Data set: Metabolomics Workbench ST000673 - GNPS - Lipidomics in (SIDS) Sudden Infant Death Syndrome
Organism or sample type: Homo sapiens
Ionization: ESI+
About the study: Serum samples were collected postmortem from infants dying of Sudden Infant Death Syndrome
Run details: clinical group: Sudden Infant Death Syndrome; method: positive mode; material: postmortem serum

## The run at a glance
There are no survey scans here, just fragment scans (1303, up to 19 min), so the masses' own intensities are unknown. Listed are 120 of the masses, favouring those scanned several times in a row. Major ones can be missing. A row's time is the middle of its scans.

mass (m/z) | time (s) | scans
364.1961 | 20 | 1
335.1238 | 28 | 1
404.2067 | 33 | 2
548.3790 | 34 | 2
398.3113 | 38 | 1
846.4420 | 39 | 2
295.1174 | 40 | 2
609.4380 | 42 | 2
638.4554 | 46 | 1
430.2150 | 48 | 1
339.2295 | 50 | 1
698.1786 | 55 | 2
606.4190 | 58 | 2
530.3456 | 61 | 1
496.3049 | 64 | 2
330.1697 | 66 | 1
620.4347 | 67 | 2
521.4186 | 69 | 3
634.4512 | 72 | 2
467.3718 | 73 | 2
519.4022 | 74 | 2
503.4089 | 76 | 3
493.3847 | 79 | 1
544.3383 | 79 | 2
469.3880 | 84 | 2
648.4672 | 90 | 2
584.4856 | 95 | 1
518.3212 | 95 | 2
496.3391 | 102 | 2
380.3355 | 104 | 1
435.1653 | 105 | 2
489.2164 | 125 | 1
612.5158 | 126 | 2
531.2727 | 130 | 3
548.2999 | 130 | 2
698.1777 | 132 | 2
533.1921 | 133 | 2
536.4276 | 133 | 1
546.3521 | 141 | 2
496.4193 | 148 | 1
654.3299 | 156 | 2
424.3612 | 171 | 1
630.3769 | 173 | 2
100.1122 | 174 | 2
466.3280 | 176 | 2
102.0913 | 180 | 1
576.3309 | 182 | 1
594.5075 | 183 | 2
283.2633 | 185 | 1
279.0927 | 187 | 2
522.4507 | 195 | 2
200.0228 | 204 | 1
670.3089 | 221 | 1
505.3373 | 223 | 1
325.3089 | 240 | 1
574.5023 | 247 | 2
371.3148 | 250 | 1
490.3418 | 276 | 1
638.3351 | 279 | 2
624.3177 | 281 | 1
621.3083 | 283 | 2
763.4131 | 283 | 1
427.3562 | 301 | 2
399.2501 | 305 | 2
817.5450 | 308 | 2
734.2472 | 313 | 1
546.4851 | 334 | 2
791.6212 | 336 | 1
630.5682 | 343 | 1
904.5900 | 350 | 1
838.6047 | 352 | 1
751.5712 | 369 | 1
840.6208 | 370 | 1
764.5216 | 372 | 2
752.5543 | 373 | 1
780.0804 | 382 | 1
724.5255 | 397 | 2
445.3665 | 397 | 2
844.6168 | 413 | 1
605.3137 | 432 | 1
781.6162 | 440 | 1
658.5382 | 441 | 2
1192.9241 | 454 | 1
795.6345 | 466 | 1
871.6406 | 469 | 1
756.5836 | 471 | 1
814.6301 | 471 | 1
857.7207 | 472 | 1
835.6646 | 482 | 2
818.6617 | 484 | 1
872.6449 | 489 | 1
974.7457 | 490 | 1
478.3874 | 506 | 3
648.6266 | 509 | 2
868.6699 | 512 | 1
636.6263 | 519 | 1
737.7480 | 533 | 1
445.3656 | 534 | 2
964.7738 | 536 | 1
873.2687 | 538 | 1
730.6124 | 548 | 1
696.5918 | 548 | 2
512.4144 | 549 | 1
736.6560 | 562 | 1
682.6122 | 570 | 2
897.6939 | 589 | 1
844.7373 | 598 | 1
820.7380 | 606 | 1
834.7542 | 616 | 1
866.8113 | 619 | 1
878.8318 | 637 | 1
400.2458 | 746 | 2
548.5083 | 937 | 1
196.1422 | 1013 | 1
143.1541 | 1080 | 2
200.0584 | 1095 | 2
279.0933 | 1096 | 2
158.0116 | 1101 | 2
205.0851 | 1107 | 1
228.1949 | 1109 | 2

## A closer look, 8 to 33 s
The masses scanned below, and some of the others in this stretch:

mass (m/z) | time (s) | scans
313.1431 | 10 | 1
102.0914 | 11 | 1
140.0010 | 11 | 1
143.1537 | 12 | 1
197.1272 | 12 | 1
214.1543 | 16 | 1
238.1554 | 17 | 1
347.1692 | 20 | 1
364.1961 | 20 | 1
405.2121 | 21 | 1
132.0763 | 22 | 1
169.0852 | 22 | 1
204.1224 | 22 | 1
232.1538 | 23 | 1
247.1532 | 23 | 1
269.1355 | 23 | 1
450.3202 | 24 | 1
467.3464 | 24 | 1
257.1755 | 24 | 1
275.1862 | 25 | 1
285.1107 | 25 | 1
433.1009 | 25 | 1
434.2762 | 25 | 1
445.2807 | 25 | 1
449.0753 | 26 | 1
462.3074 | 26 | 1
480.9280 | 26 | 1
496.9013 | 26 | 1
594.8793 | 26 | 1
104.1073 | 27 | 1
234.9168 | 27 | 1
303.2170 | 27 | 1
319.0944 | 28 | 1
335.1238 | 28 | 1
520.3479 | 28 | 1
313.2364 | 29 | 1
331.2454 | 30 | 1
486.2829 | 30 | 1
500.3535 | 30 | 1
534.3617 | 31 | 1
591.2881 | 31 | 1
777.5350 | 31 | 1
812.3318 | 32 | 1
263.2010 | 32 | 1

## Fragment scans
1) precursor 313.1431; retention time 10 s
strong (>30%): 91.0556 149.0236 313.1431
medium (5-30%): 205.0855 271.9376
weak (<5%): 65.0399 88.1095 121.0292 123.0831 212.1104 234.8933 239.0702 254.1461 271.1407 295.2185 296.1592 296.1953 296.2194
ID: [M+H]+ of C19H20O4; a weak lead is Benzyl butyl phthalate, CCCCOC(=O)c1ccccc1C(=O)OCc1ccccc1 or something close to it. This spectrum alone may not be enough to confirm it.
Fragment ions: 149.0236 C8H5O3+ (loss of C11H16O) | 205.0855 C12H13O3+ (loss of C7H8O) | 313.1431 C19H21O4+ precursor

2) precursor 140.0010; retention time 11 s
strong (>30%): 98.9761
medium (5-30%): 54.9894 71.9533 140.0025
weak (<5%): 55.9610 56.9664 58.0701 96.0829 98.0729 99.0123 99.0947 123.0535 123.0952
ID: Likely inorganic or metal-containing ion.

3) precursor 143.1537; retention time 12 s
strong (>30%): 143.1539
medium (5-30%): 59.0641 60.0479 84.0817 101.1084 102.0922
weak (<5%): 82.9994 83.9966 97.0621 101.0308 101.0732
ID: Ion formula probably C8H19N2+. Another ion of the same compound would help confirm this.
Fragment ions: 84.0817 C5H10N+ (loss of C3H9N) | 101.1084 C5H13N2+ (loss of C3H6) | 143.1539 C8H19N2+ precursor

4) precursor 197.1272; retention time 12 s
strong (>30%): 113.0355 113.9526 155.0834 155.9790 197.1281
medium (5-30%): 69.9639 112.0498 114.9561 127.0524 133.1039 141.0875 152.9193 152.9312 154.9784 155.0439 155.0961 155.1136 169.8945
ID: Ion formula probably C10H17N2O2+. This scan alone may not settle the call.

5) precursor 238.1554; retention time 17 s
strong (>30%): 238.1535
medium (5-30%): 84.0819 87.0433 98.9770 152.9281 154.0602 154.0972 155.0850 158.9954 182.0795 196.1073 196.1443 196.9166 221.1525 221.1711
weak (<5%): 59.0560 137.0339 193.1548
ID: By mass alone: 154.0972 C7H12N3O+, 87.0433 C4H7O2+.

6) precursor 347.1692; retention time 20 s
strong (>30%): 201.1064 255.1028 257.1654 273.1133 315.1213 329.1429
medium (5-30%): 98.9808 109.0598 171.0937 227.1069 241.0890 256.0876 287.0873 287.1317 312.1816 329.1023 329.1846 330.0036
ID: The ion is C16H27O8+. Another ion of the same compound would help confirm this.

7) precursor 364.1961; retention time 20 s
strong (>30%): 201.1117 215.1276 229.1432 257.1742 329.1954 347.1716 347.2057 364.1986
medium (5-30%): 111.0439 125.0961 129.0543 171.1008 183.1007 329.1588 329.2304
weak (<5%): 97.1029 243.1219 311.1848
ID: C16H30NO8+; most likely C16H26O8 as [M+NH4]+. No structure assigned.
Fragment ions: 111.0439 C6H7O2+ | 125.0961 C8H13O+ | 129.0543 C6H9O3+ | 171.1008 C9H15O3+ (loss of C7H15NO5) | 201.1117 C10H17O4+ (loss of C6H13NO4) | 215.1276 C11H19O4+ (loss of C5H11NO4) | 229.1432 C12H21O4+ (loss of C4H9NO4) | 257.1742 C14H25O4+ (loss of C2H5NO4) | 329.1588 C16H25O7+ (loss of H2O + NH3) | 347.1716 C16H27O8+ (loss of NH3) | 364.1986 C16H30NO8+ precursor
Ranked candidates for C16H26O8 [M+NH4]+: 6-[4-(5-carboxypentanoyloxy)butoxy]-6-oxohexanoic acid, O=C(O)CCCCC(=O)OCCCCOC(=O)CCCCC(=O)O 0.45 | 6-[3-(5-carboxypentanoyloxy)butoxy]-6-oxohexanoic acid, CC(CCOC(=O)CCCCC(=O)O)OC(=O)CCCCC(=O)O 0.21 | CC(COC(=O)CCCCC(=O)O)COC(=O)CCCCC(=O)O 0.06 | something else 0.28

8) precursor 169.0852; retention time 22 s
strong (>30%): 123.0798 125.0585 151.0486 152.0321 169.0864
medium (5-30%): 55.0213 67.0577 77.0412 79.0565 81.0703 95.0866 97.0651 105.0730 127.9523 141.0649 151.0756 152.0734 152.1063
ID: The ion is C9H13O3+. This scan alone may not settle the call.

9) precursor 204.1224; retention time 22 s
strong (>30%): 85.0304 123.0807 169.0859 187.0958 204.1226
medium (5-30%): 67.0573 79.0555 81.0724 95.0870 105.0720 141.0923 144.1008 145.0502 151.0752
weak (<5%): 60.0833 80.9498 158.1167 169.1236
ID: The ion is C9H18NO4+.
Fragment ions: 123.0807 C8H11O+ | 145.0502 C6H9O4+ (loss of C3H9N) | 151.0752 C9H11O2+ (loss of 2 H2O + NH3) | 169.0859 C9H13O3+ (loss of H2O + NH3) | 187.0958 C9H15O4+ (loss of NH3) | 204.1226 C9H18NO4+ precursor

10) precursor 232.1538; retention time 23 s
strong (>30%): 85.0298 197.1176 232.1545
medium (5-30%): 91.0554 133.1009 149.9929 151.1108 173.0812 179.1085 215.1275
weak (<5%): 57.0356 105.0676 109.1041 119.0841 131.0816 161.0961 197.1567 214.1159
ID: Lipid: CAR 4:0 (C11H21NO4, [M+H]+). Branching and the place of the chain on the backbone are not determined.
Fragment ions: 133.1009 C10H13+ | 161.0961 C11H13O+ | 173.0812 C8H13O4+ (loss of C3H9N) | 197.1176 C11H17O3+ (loss of H2O + NH3) | 215.1275 C11H19O4+ (loss of NH3) | 232.1545 C11H22NO4+ precursor

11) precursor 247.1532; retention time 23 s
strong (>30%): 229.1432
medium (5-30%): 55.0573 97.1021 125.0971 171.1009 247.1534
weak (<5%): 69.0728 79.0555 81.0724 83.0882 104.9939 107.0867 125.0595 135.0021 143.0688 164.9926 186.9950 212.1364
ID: C12H23O5+; most likely C12H22O5 as [M+H]+. No structure assigned.
Fragment ions: 97.1021 C7H13+ (loss of C5H10O5) | 125.0971 C8H13O+ (loss of C4H10O4) | 171.1009 C9H15O3+ (loss of C3H8O2) | 229.1432 C12H21O4+ (loss of H2O) | 247.1534 C12H23O5+ precursor
Ranked candidates for C12H22O5 [M+H]+: 9-(3-hydroxypropoxy)-9-oxononanoic acid, O=C(O)CCCCCCCC(=O)OCCCO 0.40 | 9-(2-hydroxypropoxy)-9-oxononanoic acid, CC(O)COC(=O)CCCCCCCC(=O)O 0.10 | 9-(2-methoxyethoxy)-9-oxononanoic acid, COCCOC(=O)CCCCCCCC(=O)O 0.03 | something else 0.47

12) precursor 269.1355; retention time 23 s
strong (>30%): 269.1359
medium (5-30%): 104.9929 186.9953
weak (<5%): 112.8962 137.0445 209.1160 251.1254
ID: Comes out with scan 11, and together they fit one molecule, C12H22O5, as [M+H]+ there and [M+Na]+ here. The ion is then C12H22NaO5+.

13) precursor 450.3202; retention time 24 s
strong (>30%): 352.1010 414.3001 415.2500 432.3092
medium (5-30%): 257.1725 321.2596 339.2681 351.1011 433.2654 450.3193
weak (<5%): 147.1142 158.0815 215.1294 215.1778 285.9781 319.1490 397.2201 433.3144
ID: The ion is C26H44NO5+.

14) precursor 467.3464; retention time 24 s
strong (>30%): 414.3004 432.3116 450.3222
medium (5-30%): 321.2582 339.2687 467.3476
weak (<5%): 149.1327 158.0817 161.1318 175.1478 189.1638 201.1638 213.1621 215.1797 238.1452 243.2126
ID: Level 3: C26H43NO5 | [M+NH4]+ | Glycoursodeoxycholic acid or isomer | CC(CCC(=O)NCC(=O)O)C1CCC2C3C(O)CC4CC(O)CCC4(C)C3CCC12C. Class: Lipids and lipid-like molecules / Steroids and steroid derivatives.
Fragment ions: 149.1327 C11H17+ | 158.0817 C7H12NO3+ | 161.1318 C12H17+ | 175.1478 C13H19+ | 189.1638 C14H21+ | 201.1638 C15H21+ | 215.1797 C16H23+ | 321.2582 C24H33+ | 339.2687 C24H35O+ | 414.3004 C26H40NO3+ (loss of 2 H2O + NH3) | 432.3116 C26H42NO4+ (loss of H2O + NH3) | 450.3222 C26H44NO5+ (loss of NH3) | 467.3476 C26H47N2O5+ precursor

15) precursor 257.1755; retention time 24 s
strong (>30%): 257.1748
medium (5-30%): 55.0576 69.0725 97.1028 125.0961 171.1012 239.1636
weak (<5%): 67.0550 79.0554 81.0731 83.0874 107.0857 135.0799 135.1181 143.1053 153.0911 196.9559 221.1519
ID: The ion is C14H25O4+.
Fragment ions: 67.0550 C5H7+ (loss of C9H18O4) | 107.0857 C8H11+ (loss of C6H14O4) | 125.0961 C8H13O+ (loss of C6H12O3) | 135.0799 C9H11O+ | 153.0911 C9H13O2+ (loss of C5H12O2) | 171.1012 C9H15O3+ (loss of C5H10O) | 239.1636 C14H23O3+ (loss of H2O) | 257.1748 C14H25O4+ precursor
Ranked candidates for C14H24O4 [M+H]+: 3,3-dimethyl-1,5-dioxacyclotetradecane-6,14-dione, CC1(C)COC(=O)CCCCCCCC(=O)OC1 0.26 | 1,7-dioxacyclohexadecane-8,16-dione, O=C1CCCCCCCC(=O)OCCCCCO1 0.13 | something else 0.61

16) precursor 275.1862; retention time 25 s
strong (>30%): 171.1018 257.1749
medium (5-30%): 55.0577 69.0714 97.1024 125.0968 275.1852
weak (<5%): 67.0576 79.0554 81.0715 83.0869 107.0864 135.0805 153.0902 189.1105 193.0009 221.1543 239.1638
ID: C14H27O5+; most likely C14H26O5 as [M+H]+. No structure assigned. Class: Hydroxy acids and derivatives.
Fragment ions: 125.0968 C8H13O+ (loss of C6H14O4) | 171.1018 C9H15O3+ (loss of C5H12O2) | 239.1638 C14H23O3+ (loss of 2 H2O) | 257.1749 C14H25O4+ (loss of H2O) | 275.1852 C14H27O5+ precursor
Ranked candidates for C14H26O5 [M+H]+: neopentyl glycol azelate, CC(C)(CO)COC(=O)CCCCCCCC(=O)O 0.45 | 9-(5-hydroxypentoxy)-9-oxononanoic acid, O=C(O)CCCCCCCC(=O)OCCCCCO 0.12 | something else 0.43

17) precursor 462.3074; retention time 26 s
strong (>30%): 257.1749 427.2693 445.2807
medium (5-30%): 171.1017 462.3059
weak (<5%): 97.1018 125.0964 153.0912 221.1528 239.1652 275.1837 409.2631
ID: C23H44NO8+; most likely C23H40O8 as [M+NH4]+. No structure assigned.
Fragment ions: 125.0964 C8H13O+ | 171.1017 C9H15O3+ | 257.1749 C14H25O4+ | 427.2693 C23H39O7+ (loss of H2O + NH3) | 445.2807 C23H41O8+ (loss of NH3) | 462.3059 C23H44NO8+ precursor
Ranked candidates for C23H40O8 [M+NH4]+: CC(C)(COC(=O)CCCCCCCC(=O)O)COC(=O)CCCCCCCC(=O)O (in silico) 0.07 | O=C(O)CCCCCCCC(=O)OCCCCCOC(=O)CCCCCCCC(=O)O (in silico) 0.07 | something else 0.86

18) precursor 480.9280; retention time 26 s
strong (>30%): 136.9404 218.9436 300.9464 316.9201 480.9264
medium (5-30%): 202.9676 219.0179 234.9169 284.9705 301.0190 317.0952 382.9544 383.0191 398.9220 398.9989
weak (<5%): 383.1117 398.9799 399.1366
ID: Likely inorganic or metal-containing ion.

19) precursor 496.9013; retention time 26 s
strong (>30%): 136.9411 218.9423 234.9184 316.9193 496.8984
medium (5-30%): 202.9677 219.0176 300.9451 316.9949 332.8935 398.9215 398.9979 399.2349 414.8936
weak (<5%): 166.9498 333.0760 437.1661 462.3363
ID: Likely inorganic or metal-containing ion.

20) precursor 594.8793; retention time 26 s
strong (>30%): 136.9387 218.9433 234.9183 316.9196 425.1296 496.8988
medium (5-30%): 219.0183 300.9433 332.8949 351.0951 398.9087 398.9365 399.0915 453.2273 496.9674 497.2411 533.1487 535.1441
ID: Likely inorganic or metal-containing ion.

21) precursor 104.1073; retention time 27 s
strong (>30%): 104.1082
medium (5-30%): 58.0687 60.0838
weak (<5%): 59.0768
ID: The ion is C5H14NO+. This scan alone may not settle the call.

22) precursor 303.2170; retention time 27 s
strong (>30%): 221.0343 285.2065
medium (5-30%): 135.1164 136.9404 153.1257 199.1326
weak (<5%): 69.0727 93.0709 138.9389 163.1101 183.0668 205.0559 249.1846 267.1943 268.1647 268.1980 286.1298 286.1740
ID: C16H31O5+; most likely C16H30O5 as [M+H]+. No structure assigned.
Fragment ions: 135.1164 C10H15+ | 199.1326 C11H19O3+ (loss of C5H12O2) | 285.2065 C16H29O4+ (loss of H2O)

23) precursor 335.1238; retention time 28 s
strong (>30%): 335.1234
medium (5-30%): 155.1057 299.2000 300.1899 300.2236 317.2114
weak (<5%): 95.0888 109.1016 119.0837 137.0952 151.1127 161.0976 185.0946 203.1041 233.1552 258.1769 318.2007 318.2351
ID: By mass alone: 151.1127 C10H15O+, 109.1016 C8H13+.

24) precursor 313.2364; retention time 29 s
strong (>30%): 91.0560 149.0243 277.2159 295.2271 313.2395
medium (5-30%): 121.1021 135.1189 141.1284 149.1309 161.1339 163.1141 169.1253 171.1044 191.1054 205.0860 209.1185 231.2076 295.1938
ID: C18H33O4+; most likely C18H32O4 as [M+H]+. No structure assigned.
Fragment ions: 121.1021 C9H13+ (loss of C9H20O4) | 141.1284 C9H17O+ (loss of C9H16O3) | 277.2159 C18H29O2+ (loss of 2 H2O) | 295.2271 C18H31O3+ (loss of H2O) | 313.2395 C18H33O4+ precursor

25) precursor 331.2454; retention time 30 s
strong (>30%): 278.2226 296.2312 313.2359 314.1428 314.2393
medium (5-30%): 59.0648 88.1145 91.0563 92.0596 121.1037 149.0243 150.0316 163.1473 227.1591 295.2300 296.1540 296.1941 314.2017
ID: Neutral losses: H2O to 313.2359.

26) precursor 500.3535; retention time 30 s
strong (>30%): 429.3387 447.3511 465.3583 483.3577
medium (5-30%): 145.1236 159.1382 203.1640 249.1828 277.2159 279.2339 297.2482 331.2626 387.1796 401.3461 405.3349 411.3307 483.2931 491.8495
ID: By mass alone: 159.1382 C9H19O2+.

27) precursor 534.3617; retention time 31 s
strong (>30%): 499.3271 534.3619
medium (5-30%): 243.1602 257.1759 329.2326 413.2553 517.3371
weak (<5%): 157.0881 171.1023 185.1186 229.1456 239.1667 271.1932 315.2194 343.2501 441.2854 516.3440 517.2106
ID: Ion formula probably C27H52NO9+.
Fragment ions: 243.1602 C13H23O4+ | 257.1759 C14H25O4+ | 329.2326 C18H33O5+ | 441.2854 C24H41O7+ | 499.3271 C27H47O8+ (loss of H2O + NH3) | 517.3371 C27H49O9+ (loss of NH3) | 534.3619 C27H52NO9+ precursor

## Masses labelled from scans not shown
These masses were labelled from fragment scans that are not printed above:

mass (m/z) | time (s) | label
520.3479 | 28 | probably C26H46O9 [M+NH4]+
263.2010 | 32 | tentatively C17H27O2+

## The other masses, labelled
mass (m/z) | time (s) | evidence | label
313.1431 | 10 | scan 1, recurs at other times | tentatively Benzyl butyl phthalate or an isomer, C19H20O4 [M+H]+, usually a lab contaminant (perhaps background, or a peak's tail)
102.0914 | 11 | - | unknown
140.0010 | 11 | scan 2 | probably an inorganic or metal-containing ion
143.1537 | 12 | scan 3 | tentatively C8H19N2+
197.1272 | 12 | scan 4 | tentatively C10H17N2O2+
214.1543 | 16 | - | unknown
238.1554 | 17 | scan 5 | unknown
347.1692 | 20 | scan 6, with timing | probably [M+H]+ of the molecule that gives 364.1961 (C16H26O8)
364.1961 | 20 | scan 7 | probably C16H26O8 [M+NH4]+
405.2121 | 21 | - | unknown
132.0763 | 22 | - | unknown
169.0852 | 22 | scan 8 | probably C9H13O3+
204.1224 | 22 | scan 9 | C9H18NO4+
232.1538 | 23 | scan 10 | CAR 4:0, C11H21NO4 [M+H]+
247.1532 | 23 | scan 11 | probably C12H22O5 [M+H]+
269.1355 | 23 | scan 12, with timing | probably [M+Na]+ of the molecule that gives 247.1532 (C12H22O5)
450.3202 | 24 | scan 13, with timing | probably [M+H]+ of the molecule that gives 467.3464 (tentatively Glycoursodeoxycholic acid or an isomer)
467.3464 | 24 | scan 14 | tentatively Glycoursodeoxycholic acid or an isomer, C26H43NO5 [M+NH4]+
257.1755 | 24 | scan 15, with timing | probably [M+H-H2O]+ of the molecule that gives 275.1862 (C14H26O5)
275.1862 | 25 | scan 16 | probably C14H26O5 [M+H]+
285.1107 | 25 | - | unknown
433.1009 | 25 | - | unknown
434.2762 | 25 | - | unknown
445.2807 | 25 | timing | probably [M+H]+ of the molecule that gives 462.3074 (C23H40O8)
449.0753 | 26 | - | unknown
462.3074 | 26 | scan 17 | probably C23H40O8 [M+NH4]+
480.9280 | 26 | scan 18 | probably an inorganic or metal-containing ion
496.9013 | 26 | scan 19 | probably an inorganic or metal-containing ion
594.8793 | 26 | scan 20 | probably an inorganic or metal-containing ion
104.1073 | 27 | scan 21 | probably C5H14NO+
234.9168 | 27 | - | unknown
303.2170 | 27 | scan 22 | probably C16H30O5 [M+H]+
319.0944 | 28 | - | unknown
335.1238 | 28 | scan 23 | unknown
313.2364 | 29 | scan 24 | probably C18H32O4 [M+H]+
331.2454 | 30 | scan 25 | unknown
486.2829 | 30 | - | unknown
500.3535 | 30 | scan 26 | unknown
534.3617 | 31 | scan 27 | tentatively C27H52NO9+
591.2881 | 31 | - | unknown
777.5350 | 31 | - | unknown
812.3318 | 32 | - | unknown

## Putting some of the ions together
- At 20 s, 2 masses probably come from one molecule, C16H26O8: 364.1961 [M+NH4]+ and 347.1692 [M+H]+.
- At 23 s, 2 masses probably come from one molecule, C12H22O5: 247.1532 [M+H]+ and 269.1355 [M+Na]+.
- At 24 s, 2 masses probably come from one molecule, tentatively Glycoursodeoxycholic acid or an isomer (C26H43NO5): 467.3464 [M+NH4]+ and 450.3202 [M+H]+.
- At 25 s, 2 masses probably come from one molecule, C14H26O5: 275.1862 [M+H]+ and 257.1755 [M+H-H2O]+.
- At 26 s, 2 masses probably come from one molecule, C23H40O8: 462.3074 [M+NH4]+ and 445.2807 [M+H]+.